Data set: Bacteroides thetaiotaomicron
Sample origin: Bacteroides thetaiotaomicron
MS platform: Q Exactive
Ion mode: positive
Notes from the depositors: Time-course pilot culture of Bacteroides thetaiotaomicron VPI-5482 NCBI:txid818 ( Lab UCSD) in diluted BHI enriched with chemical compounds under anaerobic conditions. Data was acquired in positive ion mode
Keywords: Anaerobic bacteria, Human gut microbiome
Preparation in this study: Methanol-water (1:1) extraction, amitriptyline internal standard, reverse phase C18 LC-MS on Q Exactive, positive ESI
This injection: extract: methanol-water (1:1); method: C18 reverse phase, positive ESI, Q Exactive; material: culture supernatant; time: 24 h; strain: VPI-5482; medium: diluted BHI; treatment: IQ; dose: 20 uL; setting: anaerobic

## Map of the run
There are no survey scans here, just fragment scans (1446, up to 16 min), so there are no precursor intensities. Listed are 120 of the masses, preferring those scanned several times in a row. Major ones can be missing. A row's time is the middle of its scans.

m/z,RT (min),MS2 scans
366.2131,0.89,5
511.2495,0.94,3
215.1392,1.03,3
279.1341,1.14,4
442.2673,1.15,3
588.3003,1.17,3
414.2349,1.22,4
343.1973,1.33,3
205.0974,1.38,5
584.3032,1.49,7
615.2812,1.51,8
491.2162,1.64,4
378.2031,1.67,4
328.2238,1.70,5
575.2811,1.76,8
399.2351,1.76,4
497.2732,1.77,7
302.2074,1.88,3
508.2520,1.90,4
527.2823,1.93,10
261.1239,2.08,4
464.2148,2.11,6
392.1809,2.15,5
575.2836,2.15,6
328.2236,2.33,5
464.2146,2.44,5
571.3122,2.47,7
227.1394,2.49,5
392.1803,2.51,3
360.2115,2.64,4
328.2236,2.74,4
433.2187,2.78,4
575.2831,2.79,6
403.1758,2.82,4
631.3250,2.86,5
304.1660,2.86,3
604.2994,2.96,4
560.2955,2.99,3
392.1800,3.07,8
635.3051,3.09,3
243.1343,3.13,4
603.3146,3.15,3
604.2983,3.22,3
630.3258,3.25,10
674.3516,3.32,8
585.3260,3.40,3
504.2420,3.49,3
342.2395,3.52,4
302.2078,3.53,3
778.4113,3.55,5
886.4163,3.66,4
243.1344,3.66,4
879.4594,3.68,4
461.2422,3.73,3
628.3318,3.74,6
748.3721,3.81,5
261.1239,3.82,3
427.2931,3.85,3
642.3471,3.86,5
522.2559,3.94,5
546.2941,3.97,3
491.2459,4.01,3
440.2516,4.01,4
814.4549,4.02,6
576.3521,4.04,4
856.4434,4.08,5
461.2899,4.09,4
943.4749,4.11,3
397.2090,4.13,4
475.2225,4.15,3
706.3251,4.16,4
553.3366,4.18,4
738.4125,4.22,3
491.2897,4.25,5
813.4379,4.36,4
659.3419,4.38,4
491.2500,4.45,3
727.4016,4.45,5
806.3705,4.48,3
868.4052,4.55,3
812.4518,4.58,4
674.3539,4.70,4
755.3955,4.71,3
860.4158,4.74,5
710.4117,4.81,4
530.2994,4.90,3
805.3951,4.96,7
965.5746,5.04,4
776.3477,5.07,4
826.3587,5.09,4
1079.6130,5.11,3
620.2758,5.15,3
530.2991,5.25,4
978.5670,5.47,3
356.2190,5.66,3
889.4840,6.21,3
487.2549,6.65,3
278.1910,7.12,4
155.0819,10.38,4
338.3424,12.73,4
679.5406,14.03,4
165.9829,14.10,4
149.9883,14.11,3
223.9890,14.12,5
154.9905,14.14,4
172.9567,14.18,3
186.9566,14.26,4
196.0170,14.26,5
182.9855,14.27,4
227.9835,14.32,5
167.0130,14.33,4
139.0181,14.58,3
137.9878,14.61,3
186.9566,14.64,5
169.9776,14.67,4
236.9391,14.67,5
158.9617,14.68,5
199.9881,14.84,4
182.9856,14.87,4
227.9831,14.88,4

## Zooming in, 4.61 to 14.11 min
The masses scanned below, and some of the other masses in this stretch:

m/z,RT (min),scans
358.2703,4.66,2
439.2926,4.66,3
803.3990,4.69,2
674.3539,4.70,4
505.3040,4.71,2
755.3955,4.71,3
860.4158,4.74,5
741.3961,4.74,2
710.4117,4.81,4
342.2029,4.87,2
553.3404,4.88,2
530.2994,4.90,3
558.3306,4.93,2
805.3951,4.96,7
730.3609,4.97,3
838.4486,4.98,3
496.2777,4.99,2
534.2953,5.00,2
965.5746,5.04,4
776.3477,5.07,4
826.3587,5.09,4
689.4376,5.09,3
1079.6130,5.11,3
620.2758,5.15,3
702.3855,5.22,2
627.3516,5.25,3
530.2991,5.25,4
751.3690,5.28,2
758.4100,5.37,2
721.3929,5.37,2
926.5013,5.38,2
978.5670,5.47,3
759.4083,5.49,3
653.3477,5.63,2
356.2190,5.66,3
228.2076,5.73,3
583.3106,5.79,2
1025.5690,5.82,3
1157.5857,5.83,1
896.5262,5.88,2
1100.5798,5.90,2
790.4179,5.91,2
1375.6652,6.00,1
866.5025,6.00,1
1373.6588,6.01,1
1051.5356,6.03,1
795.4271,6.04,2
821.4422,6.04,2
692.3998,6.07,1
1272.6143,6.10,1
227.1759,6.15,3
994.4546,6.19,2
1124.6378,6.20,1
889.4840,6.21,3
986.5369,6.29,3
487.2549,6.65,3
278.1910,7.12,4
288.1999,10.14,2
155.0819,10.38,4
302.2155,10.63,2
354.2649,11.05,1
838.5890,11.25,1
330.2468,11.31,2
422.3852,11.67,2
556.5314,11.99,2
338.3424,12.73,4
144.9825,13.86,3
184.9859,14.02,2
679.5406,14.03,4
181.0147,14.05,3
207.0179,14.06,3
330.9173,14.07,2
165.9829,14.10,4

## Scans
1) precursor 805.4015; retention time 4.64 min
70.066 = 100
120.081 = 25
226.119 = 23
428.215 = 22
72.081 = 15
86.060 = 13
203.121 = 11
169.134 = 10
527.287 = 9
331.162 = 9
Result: Tentative composition C37H55N8O12+. What was isolated is the M+2 isotope of that ion. Confidence 0.54.

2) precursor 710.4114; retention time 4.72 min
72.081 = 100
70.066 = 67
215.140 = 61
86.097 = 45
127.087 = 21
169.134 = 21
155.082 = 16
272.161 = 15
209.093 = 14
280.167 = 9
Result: [M+H]+ of C33H55N7O10; probably CC(C)CC(NC(=O)C(NC(=O)C1CCCN1C(=O)C(N)CCC(=O)O)C(C)C)C(=O)NCC(=O)N1CCCC1C(=O)NC(C(=O)O)C(C)C or a near isomer. Confidence 0.74.
Annotated peaks:
70.066 C4H8N+
72.081 C4H10N+
86.097 C5H12N+
127.087 C6H11N2O+
155.082 C7H11N2O2+
169.134 C9H17N2O+
209.093 C10H13N2O3+
215.140 C10H19N2O3+
280.167 C14H22N3O3+

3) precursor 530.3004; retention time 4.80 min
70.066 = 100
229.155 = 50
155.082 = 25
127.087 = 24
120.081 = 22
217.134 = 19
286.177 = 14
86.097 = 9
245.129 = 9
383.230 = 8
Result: [M+H]+ of C27H39N5O6; a weak lead is CCC(C)C(NC(=O)C1CCCN1C(=O)CNC(=O)C1CCCN1C(=O)C(N)Cc1ccccc1)C(=O)O or something close to it. Confidence 0.53.
Annotated peaks:
70.066 C4H8N+
86.097 C5H12N+
120.081 C8H10N+
127.087 C6H11N2O+
155.082 C7H11N2O2+
217.134 C13H17N2O+
229.155 C11H21N2O3+
245.129 C14H17N2O2+
286.177 C13H24N3O4+
383.230 C18H31N4O5+
Candidates for C27H39N5O6 [M+H]+, with the chance of each:
CCC(C)C(NC(=O)C1CCCN1C(=O)CNC(=O)C1CCCN1C(=O)C(N)Cc1ccccc1)C(=O)O, p=40%
CC(C)CC(NC(=O)C1CCCN1C(=O)CNC(=O)C1CCCN1C(=O)C(N)Cc1ccccc1)C(=O)O (in silico), p=4%
other, p=56%

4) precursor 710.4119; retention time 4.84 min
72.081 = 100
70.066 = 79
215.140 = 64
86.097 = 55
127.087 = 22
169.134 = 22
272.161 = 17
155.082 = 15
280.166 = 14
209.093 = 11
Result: [M+H]+ of C33H55N7O10; probably CC(C)CC(NC(=O)C(NC(=O)C1CCCN1C(=O)C(N)CCC(=O)O)C(C)C)C(=O)NCC(=O)N1CCCC1C(=O)NC(C(=O)O)C(C)C or a near isomer. Confidence 0.74.
Annotated peaks:
70.066 C4H8N+
72.081 C4H10N+
86.097 C5H12N+
127.087 C6H11N2O+
155.082 C7H11N2O2+
169.134 C9H17N2O+
209.093 C10H13N2O3+
215.140 C10H19N2O3+
272.161 C12H22N3O4+
280.166 C14H22N3O3+

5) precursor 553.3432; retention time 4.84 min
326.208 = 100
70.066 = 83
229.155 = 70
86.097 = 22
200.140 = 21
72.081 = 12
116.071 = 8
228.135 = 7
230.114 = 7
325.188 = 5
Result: Small ions: 116.071 C5H10NO2+, 86.097 C5H12N+, 72.081 C4H10N+, 70.066 C4H8N+. Commonly read as 86.097 (leucine or isoleucine immonium), 70.066 (proline immonium), though other structures fit. Formula candidates: C28H49N4O5S+, score 0.17. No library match.

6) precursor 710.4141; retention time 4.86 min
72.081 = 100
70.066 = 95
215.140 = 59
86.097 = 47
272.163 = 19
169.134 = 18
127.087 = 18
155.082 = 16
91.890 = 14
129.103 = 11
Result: Small ions: 169.134 C9H17N2O+, 129.103 C6H13N2O+, 127.087 C6H11N2O+, 86.097 C5H12N+, 72.081 C4H10N+, 70.066 C4H8N+. Commonly read as 86.097 (leucine or isoleucine immonium), 70.066 (proline immonium), though other structures fit. No confident formula. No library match.

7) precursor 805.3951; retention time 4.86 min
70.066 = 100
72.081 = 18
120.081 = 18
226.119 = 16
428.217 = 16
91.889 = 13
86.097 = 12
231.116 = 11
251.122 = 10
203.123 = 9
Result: Ion C37H57N8O10S+, likely [M+H]+ of C37H56N8O10S; structure open. Confidence 0.88. Class: Polypeptides.
Annotated peaks:
70.066 C4H8N+
72.081 C4H10N+
86.097 C5H12N+
120.081 C8H10N+
203.123 C9H19N2OS+
226.119 C10H16N3O3+
Candidates for C37H56N8O10S [M+H]+, with the chance of each:
CSCCC(NC(=O)C(N)C(C)C)C(=O)NC(Cc1ccccc1)C(=O)N1CCCC1C(=O)N1CCCC1C(=O)NC(CCC(N)=O)C(=O)NC(CO)C(=O)O (in silico), p=19%
other, p=81%

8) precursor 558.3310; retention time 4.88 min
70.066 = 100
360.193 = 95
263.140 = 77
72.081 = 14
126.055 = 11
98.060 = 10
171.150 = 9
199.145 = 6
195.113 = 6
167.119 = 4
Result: [M+H]+ of C29H43N5O6; probably CC(C)C(N)C(=O)NC(C(=O)N1CCCC1C(=O)N1CCCC1C(=O)NC(Cc1ccccc1)C(=O)O)C(C)C or a near isomer. Confidence 0.77.
Annotated peaks:
70.066 C4H8N+
72.081 C4H10N+
98.060 C5H8NO+
126.055 C6H8NO2+
171.150 C9H19N2O+
195.113 C10H15N2O2+
199.145 C10H19N2O2+
263.140 C14H19N2O3+
360.193 C19H26N3O4+

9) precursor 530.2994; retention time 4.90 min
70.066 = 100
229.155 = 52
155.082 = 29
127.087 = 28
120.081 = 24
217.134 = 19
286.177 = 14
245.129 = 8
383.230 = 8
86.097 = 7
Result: [M+H]+ of C27H39N5O6; a weak lead is CCC(C)C(NC(=O)C1CCCN1C(=O)CNC(=O)C1CCCN1C(=O)C(N)Cc1ccccc1)C(=O)O or something close to it. Confidence 0.53.
Annotated peaks:
70.066 C4H8N+
86.097 C5H12N+
120.081 C8H10N+
127.087 C6H11N2O+
155.082 C7H11N2O2+
217.134 C13H17N2O+
229.155 C11H21N2O3+
245.129 C14H17N2O2+
286.177 C13H24N3O4+
383.230 C18H31N4O5+
Candidates for C27H39N5O6 [M+H]+, with the chance of each:
CCC(C)C(NC(=O)C1CCCN1C(=O)CNC(=O)C1CCCN1C(=O)C(N)Cc1ccccc1)C(=O)O, p=40%
CC(C)CC(NC(=O)C1CCCN1C(=O)CNC(=O)C1CCCN1C(=O)C(N)Cc1ccccc1)C(=O)O (in silico), p=4%
other, p=56%

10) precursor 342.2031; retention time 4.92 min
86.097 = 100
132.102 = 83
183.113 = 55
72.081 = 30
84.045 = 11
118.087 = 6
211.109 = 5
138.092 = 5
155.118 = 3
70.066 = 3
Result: Ion C16H28N3O5+, likely [M+H]+ of C16H27N3O5; structure open. Confidence 0.83.
Annotated peaks:
72.081 C4H10N+
84.045 C4H6NO+
86.097 C5H12N+
118.087 C5H12NO2+
132.102 C6H14NO2+
138.092 C8H12NO+
183.113 C9H15N2O2+
211.109 C10H15N2O3+
Candidates for C16H27N3O5 [M+H]+, with the chance of each:
CC(C)CC(NC(=O)C(NC(=O)C1CCC(=O)N1)C(C)C)C(=O)O (in silico), p=9%
CCC(C)C(NC(=O)C(NC(=O)C1CCC(=O)N1)C(C)C)C(=O)O (in silico), p=4%
other, p=87%

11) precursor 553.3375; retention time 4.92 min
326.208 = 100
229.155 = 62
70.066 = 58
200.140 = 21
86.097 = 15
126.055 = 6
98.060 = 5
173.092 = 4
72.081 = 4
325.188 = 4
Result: [M+H]+ of C26H44N6O7; a weak lead is CCC(C)C(NC(=O)C(N)CC(N)=O)C(=O)N1CCCC1C(=O)N1CCCC1C(=O)NC(CC(C)C)C(=O)O or something close to it. A better scan would help confirm this. Confidence 0.52.
Annotated peaks:
70.066 C4H8N+
72.081 C4H10N+
86.097 C5H12N+
98.060 C5H8NO+
126.055 C6H8NO2+
173.092 C7H13N2O3+
200.140 C9H18N3O2+
229.155 C11H21N2O3+
325.188 C15H25N4O4+
326.208 C16H28N3O4+
Candidates for C26H44N6O7 [M+H]+, with the chance of each:
CCC(C)C(NC(=O)C(N)CC(N)=O)C(=O)N1CCCC1C(=O)N1CCCC1C(=O)NC(CC(C)C)C(=O)O, p=28%
CCC(C)C(NC(=O)C1CCCN1C(=O)C1CCCN1C(=O)C(NC(=O)C(N)CC(N)=O)C(C)CC)C(=O)O (in silico), p=8%
other, p=64%

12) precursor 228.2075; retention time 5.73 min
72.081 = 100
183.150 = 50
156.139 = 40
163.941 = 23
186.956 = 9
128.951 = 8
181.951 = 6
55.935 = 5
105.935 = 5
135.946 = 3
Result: Tentative composition C12H26N3O+. Confidence 0.58.
Annotated peaks:
72.081 C4H10N+
156.139 C9H18NO+
183.150 C10H19N2O+

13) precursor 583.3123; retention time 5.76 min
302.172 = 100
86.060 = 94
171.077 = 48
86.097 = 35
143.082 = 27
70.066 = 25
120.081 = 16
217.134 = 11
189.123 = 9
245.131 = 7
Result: Tentative composition C26H43N6O9+. A better scan would help confirm this. Confidence 0.77.
Annotated peaks:
70.066 C4H8N+
86.060 C4H8NO+
86.097 C5H12N+
120.081 C8H10N+
143.082 C6H11N2O2+
171.077 C7H11N2O3+
189.123 C8H17N2O3+
217.134 C13H17N2O+
302.172 C13H24N3O5+

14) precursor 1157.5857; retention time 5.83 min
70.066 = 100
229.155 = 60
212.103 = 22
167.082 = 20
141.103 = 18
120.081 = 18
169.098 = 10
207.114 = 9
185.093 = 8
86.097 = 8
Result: Tentative composition C53H81N12O17+. Confidence 0.63.
Annotated peaks:
70.066 C4H8N+
86.097 C5H12N+
120.081 C8H10N+
141.103 C7H13N2O+
167.082 C8H11N2O2+
169.098 C8H13N2O2+
185.093 C8H13N2O3+
207.114 C11H15N2O2+
212.103 C9H14N3O3+
229.155 C11H21N2O3+

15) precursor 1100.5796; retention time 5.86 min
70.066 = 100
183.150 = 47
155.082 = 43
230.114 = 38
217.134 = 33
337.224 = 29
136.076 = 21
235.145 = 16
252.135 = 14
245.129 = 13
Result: [M+H]+ of C55H77N11O13; a weak lead is CCC(C)C(NC(=O)C1CCCN1C(=O)CNC(=O)C1CCCN1C(=O)C(Cc1ccccc1)NC(=O)C1CCCN1C(=O)C(Cc1ccc(O)cc1)NC(=O)C(N)C(C)C)C(=O)N1CCCC1C(=O)NC(CC(N)=O)C(=O)O or something close to it. Confidence 0.56.
Annotated peaks:
70.066 C4H8N+
136.076 C8H10NO+
155.082 C7H11N2O2+
183.150 C10H19N2O+
217.134 C13H17N2O+
230.114 C9H16N3O4+
235.145 C13H19N2O2+
245.129 C14H17N2O2+
252.135 C12H18N3O3+

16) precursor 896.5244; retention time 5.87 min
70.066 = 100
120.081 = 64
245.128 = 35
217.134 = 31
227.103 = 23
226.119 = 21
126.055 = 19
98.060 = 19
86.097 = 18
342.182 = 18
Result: Ion C45H70N9O10+, likely [M+H]+ of C45H69N9O10; structure open. Confidence 0.75.
Annotated peaks:
70.066 C4H8N+
86.097 C5H12N+
98.060 C5H8NO+
120.081 C8H10N+
126.055 C6H8NO2+
217.134 C13H17N2O+
226.119 C10H16N3O3+
245.128 C14H17N2O2+
342.182 C19H24N3O3+

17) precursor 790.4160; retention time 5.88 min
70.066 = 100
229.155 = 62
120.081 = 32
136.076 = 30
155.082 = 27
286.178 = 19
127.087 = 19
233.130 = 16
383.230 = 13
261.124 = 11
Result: [M+H]+ of C41H55N7O9; a weak lead is CCC(C)C(NC(=O)C1CCCN1C(=O)CNC(=O)C1CCCN1C(=O)C(Cc1ccccc1)NC(=O)C1CCCN1C(=O)C(N)Cc1ccc(O)cc1)C(=O)O or something close to it. Confidence 0.70.
Annotated peaks:
70.066 C4H8N+
120.081 C8H10N+
127.087 C6H11N2O+
136.076 C8H10NO+
155.082 C7H11N2O2+
229.155 C11H21N2O3+
233.130 C13H17N2O2+
261.124 C14H17N2O3+

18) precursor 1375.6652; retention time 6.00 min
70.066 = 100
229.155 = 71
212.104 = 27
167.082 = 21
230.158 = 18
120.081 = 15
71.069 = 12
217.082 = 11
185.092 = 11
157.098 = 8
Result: Small ions: 167.082 C8H11N2O2+, 157.098 C7H13N2O2+, 120.081 C8H10N+, 70.066 C4H8N+. Commonly read as 70.066 (proline immonium), though other structures fit. No confident formula. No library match.

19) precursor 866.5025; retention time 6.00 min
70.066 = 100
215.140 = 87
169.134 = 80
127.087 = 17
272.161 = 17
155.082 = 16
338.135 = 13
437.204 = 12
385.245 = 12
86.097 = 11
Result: Small ions: 169.134 C9H17N2O+, 127.087 C6H11N2O+, 86.097 C5H12N+, 70.066 C4H8N+. Commonly read as 70.066 (proline immonium), though other structures fit. No confident formula. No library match.

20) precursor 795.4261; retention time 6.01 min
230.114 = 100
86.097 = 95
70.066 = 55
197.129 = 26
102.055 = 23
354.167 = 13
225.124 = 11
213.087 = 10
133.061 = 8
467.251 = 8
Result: Ion C36H59N8O12+, likely [M+H]+ of C36H58N8O12; structure open. Confidence 0.89.
Annotated peaks:
70.066 C4H8N+
86.097 C5H12N+
102.055 C4H8NO2+
133.061 C4H9N2O3+
197.129 C10H17N2O2+
213.087 C9H13N2O4+
225.124 C11H17N2O3+
230.114 C9H16N3O4+

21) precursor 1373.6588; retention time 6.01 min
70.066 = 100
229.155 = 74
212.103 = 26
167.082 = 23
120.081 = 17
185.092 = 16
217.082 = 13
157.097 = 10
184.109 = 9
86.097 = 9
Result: Small ions: 120.081 C8H10N+, 86.097 C5H12N+, 70.066 C4H8N+. Commonly read as 120.081 (phenylalanine immonium), 70.066 (proline immonium), though other structures fit. No confident formula. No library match.

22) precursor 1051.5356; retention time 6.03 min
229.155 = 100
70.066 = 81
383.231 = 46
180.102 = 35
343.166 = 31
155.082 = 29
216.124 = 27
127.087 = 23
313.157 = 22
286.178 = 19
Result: Ion C52H75N8O15+, likely [M+H]+ of C52H74N8O15; structure open. Confidence 0.80.
Annotated peaks:
70.066 C4H8N+
127.087 C6H11N2O+
155.082 C7H11N2O2+
180.102 C10H14NO2+
229.155 C11H21N2O3+
313.157 C18H21N2O3+

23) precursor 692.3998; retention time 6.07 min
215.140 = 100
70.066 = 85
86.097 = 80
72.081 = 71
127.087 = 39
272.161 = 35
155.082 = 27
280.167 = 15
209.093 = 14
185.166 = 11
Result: Ion C33H54N7O9+, likely [M+H]+ of C33H53N7O9; structure open. Confidence 0.74.
Annotated peaks:
70.066 C4H8N+
72.081 C4H10N+
86.097 C5H12N+
127.087 C6H11N2O+
155.082 C7H11N2O2+
185.166 C10H21N2O+
209.093 C10H13N2O3+
215.140 C10H19N2O3+
272.161 C12H22N3O4+
280.167 C14H22N3O3+
Candidates, with the chance of each:
CC(C)CC(NC(=O)C(NC(=O)C1CCCN1C(=O)C1CCC(=O)N1)C(C)C)C(=O)NCC(=O)N1CCCC1C(=O)NC(C(=O)O)C(C)C as [M+H]+ (in silico), p=11%
CC(C)CC(NC(=O)C(NC(=O)C1CCCN1C(=O)C(N)CCC(=O)O)C(C)C)C(=O)NCC(=O)N1CCCC1C(=O)NC(C(=O)O)C(C)C as [M+H-H2O]+, p=3%
CCC(C)C(NC(=O)C(NC(=O)C1CCCN1C(=O)C1CCC(=O)N1)C(C)C)C(=O)NCC(=O)N1CCCC1C(=O)NC(C(=O)O)C(C)C as [M+H]+ (in silico), p=3%
other, p=83%

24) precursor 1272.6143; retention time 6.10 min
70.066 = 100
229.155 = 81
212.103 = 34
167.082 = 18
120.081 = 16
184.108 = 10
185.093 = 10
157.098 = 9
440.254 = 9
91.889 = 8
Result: Small ions: 167.082 C8H11N2O2+, 157.098 C7H13N2O2+, 120.081 C8H10N+, 70.066 C4H8N+. Commonly read as 120.081 (phenylalanine immonium), 70.066 (proline immonium), though other structures fit. No confident formula. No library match.

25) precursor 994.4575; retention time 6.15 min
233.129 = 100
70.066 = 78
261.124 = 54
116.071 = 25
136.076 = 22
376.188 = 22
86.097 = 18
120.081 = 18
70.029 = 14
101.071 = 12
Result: Small ions: 136.076 C8H10NO+, 120.081 C8H10N+, 116.071 C5H10NO2+, 101.071 C4H9N2O+, 86.097 C5H12N+, 70.066 C4H8N+, 70.029 C3H4NO+. Commonly read as 136.076 (tyrosine immonium), 120.081 (phenylalanine immonium), 86.097 (leucine or isoleucine immonium), though other structures fit. No confident formula. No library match.

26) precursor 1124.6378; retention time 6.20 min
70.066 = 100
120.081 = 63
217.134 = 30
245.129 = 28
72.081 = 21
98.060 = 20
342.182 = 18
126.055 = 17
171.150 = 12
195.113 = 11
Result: Small ions: 126.055 C6H8NO2+, 120.081 C8H10N+, 98.060 C5H8NO+, 72.081 C4H10N+, 70.066 C4H8N+. Commonly read as 120.081 (phenylalanine immonium), 70.066 (proline immonium), though other structures fit. No confident formula. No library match.

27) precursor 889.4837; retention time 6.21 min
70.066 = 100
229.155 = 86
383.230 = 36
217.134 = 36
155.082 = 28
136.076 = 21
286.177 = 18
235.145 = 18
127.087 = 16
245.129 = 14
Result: [M+H]+ of C46H64N8O10; a weak lead is CCC(C)C(NC(=O)C1CCCN1C(=O)CNC(=O)C1CCCN1C(=O)C(Cc1ccccc1)NC(=O)C1CCCN1C(=O)C(Cc1ccc(O)cc1)NC(=O)C(N)C(C)C)C(=O)O or something close to it. Confidence 0.52.
Annotated peaks:
70.066 C4H8N+
127.087 C6H11N2O+
136.076 C8H10NO+
155.082 C7H11N2O2+
217.134 C13H17N2O+
229.155 C11H21N2O3+
235.145 C13H19N2O2+
245.129 C14H17N2O2+
Candidates for C46H64N8O10 [M+H]+, with the chance of each:
CCC(C)C(NC(=O)C1CCCN1C(=O)CNC(=O)C1CCCN1C(=O)C(Cc1ccccc1)NC(=O)C1CCCN1C(=O)C(Cc1ccc(O)cc1)NC(=O)C(N)C(C)C)C(=O)O, p=23%
CCC(C)C(NC(=O)C1CCCN1C(=O)CNC(=O)C1CCCN1C(=O)C(Cc1ccccc1)NC(=O)C1CCCN1C(=O)C(NC(=O)C(N)Cc1ccc(O)cc1)C(C)C)C(=O)O (in silico), p=3%
other, p=74%

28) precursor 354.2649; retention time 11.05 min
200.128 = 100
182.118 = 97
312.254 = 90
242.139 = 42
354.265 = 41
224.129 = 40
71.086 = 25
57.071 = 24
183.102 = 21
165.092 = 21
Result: Ion formula C20H36NO4+; adduct and structure open. Confidence 1.00.
Annotated peaks:
57.071 C4H9+
71.086 C5H11+
165.092 C10H13O2+
182.118 C10H16NO2+
183.102 C10H15O3+
200.128 C10H18NO3+
224.129 C12H18NO3+
242.139 C12H20NO4+
312.254 C18H34NO3+
354.265 precursor

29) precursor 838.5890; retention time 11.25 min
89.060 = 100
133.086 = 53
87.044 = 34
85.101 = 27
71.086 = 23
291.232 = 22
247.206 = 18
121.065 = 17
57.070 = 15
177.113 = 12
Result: Tentative composition C43H84NO14+. Confidence 0.68.
Annotated peaks:
57.070 C4H9+
71.086 C5H11+
85.101 C6H13+
87.044 C4H7O2+
89.060 C4H9O2+
121.065 C8H9O+
133.086 C6H13O3+
177.113 C8H17O4+
247.206 C17H27O+
291.232 C19H31O2+

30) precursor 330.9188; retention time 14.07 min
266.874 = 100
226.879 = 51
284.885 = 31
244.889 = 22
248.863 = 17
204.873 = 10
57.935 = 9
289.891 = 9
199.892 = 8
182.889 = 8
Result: Reads as inorganic or metal-containing ion. Confidence 0.80.

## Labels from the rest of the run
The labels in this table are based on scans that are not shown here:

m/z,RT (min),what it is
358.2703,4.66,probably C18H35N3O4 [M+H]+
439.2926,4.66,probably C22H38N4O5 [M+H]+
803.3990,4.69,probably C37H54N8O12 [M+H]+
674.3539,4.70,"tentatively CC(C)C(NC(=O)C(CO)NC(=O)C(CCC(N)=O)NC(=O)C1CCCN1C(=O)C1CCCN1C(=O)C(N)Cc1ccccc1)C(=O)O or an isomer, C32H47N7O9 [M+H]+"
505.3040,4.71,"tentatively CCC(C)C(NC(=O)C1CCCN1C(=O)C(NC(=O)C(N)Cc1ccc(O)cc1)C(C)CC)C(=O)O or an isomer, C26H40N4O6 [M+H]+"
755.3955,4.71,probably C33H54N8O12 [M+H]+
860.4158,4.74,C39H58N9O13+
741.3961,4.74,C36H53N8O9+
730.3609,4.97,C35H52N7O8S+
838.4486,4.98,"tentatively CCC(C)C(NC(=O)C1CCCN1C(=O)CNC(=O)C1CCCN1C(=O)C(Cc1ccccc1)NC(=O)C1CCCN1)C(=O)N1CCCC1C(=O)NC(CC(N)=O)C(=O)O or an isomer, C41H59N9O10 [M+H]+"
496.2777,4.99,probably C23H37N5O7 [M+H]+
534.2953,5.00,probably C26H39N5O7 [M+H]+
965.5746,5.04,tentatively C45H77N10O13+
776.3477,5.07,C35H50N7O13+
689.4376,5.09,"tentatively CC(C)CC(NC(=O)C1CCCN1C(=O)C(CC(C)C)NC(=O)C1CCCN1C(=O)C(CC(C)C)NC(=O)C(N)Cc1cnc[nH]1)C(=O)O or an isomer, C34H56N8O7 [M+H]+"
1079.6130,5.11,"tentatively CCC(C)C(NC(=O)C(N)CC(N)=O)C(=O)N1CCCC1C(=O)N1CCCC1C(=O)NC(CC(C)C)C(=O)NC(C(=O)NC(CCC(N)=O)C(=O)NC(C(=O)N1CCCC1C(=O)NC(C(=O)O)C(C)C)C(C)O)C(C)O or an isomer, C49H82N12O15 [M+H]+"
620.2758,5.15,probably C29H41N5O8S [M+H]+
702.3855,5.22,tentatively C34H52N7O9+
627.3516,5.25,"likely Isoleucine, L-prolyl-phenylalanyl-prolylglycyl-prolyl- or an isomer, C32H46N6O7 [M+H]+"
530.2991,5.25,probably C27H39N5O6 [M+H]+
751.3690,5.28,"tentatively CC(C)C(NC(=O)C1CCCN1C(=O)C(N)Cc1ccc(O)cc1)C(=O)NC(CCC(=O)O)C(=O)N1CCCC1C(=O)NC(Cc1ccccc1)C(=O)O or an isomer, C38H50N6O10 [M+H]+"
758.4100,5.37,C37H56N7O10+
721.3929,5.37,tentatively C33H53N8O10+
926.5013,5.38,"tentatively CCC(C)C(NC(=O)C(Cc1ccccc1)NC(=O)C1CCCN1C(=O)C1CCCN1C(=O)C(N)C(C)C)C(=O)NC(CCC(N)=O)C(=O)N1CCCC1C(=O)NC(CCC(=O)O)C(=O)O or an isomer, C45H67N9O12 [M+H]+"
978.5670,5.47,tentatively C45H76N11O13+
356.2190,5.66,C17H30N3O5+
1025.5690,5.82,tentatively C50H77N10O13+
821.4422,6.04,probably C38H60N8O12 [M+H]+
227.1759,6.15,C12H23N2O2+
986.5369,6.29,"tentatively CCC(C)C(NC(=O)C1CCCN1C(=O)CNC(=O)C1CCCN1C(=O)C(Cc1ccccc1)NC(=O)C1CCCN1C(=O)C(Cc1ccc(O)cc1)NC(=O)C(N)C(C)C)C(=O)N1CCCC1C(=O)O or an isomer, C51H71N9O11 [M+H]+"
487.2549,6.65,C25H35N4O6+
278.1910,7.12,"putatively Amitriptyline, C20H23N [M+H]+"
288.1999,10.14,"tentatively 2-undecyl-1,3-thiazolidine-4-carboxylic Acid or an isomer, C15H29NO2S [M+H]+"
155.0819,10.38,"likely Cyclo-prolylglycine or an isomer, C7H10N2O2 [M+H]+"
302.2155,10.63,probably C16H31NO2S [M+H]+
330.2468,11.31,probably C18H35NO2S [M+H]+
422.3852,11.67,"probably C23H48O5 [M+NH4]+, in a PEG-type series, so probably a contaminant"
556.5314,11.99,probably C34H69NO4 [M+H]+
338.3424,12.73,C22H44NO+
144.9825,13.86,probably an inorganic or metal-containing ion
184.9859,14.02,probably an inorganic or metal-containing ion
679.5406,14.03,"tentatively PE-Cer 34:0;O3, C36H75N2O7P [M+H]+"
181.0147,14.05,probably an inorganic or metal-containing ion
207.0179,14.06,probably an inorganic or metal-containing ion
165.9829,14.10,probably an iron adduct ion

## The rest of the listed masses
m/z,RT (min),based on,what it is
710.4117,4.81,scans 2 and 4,"likely CC(C)CC(NC(=O)C(NC(=O)C1CCCN1C(=O)C(N)CCC(=O)O)C(C)C)C(=O)NCC(=O)N1CCCC1C(=O)NC(C(=O)O)C(C)C or an isomer, C33H55N7O10 [M+H]+"
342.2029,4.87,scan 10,probably C16H27N3O5 [M+H]+
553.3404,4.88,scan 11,"tentatively CCC(C)C(NC(=O)C(N)CC(N)=O)C(=O)N1CCCC1C(=O)N1CCCC1C(=O)NC(CC(C)C)C(=O)O or an isomer, C26H44N6O7 [M+H]+"
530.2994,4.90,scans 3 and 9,"tentatively CCC(C)C(NC(=O)C1CCCN1C(=O)CNC(=O)C1CCCN1C(=O)C(N)Cc1ccccc1)C(=O)O or an isomer, C27H39N5O6 [M+H]+"
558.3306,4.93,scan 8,"likely CC(C)C(N)C(=O)NC(C(=O)N1CCCC1C(=O)N1CCCC1C(=O)NC(Cc1ccccc1)C(=O)O)C(C)C or an isomer, C29H43N5O6 [M+H]+"
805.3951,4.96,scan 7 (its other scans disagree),probably C37H56N8O10S [M+H]+
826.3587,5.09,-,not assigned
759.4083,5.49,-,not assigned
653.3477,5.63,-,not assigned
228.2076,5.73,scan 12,tentatively C12H26N3O+
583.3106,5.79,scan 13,tentatively C26H43N6O9+
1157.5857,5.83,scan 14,tentatively C53H81N12O17+
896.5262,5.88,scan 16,probably C45H69N9O10 [M+H]+
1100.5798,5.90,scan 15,"tentatively CCC(C)C(NC(=O)C1CCCN1C(=O)CNC(=O)C1CCCN1C(=O)C(Cc1ccccc1)NC(=O)C1CCCN1C(=O)C(Cc1ccc(O)cc1)NC(=O)C(N)C(C)C)C(=O)N1CCCC1C(=O)NC(CC(N)=O)C(=O)O or an isomer, C55H77N11O13 [M+H]+"
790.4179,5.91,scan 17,"tentatively CCC(C)C(NC(=O)C1CCCN1C(=O)CNC(=O)C1CCCN1C(=O)C(Cc1ccccc1)NC(=O)C1CCCN1C(=O)C(N)Cc1ccc(O)cc1)C(=O)O or an isomer, C41H55N7O9 [M+H]+"
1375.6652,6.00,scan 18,not assigned
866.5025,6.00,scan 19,not assigned
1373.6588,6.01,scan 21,not assigned
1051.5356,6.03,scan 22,probably C52H74N8O15 [M+H]+
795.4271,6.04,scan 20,probably C36H58N8O12 [M+H]+
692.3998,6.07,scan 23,probably C33H53N7O9 [M+H]+
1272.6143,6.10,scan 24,not assigned
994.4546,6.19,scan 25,not assigned
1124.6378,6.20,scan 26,not assigned
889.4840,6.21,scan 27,"tentatively CCC(C)C(NC(=O)C1CCCN1C(=O)CNC(=O)C1CCCN1C(=O)C(Cc1ccccc1)NC(=O)C1CCCN1C(=O)C(Cc1ccc(O)cc1)NC(=O)C(N)C(C)C)C(=O)O or an isomer, C46H64N8O10 [M+H]+"
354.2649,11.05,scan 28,C20H36NO4+
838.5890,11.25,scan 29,"tentatively C43H84NO14+, in a PEG-type series, so probably a contaminant"
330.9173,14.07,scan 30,probably an inorganic or metal-containing ion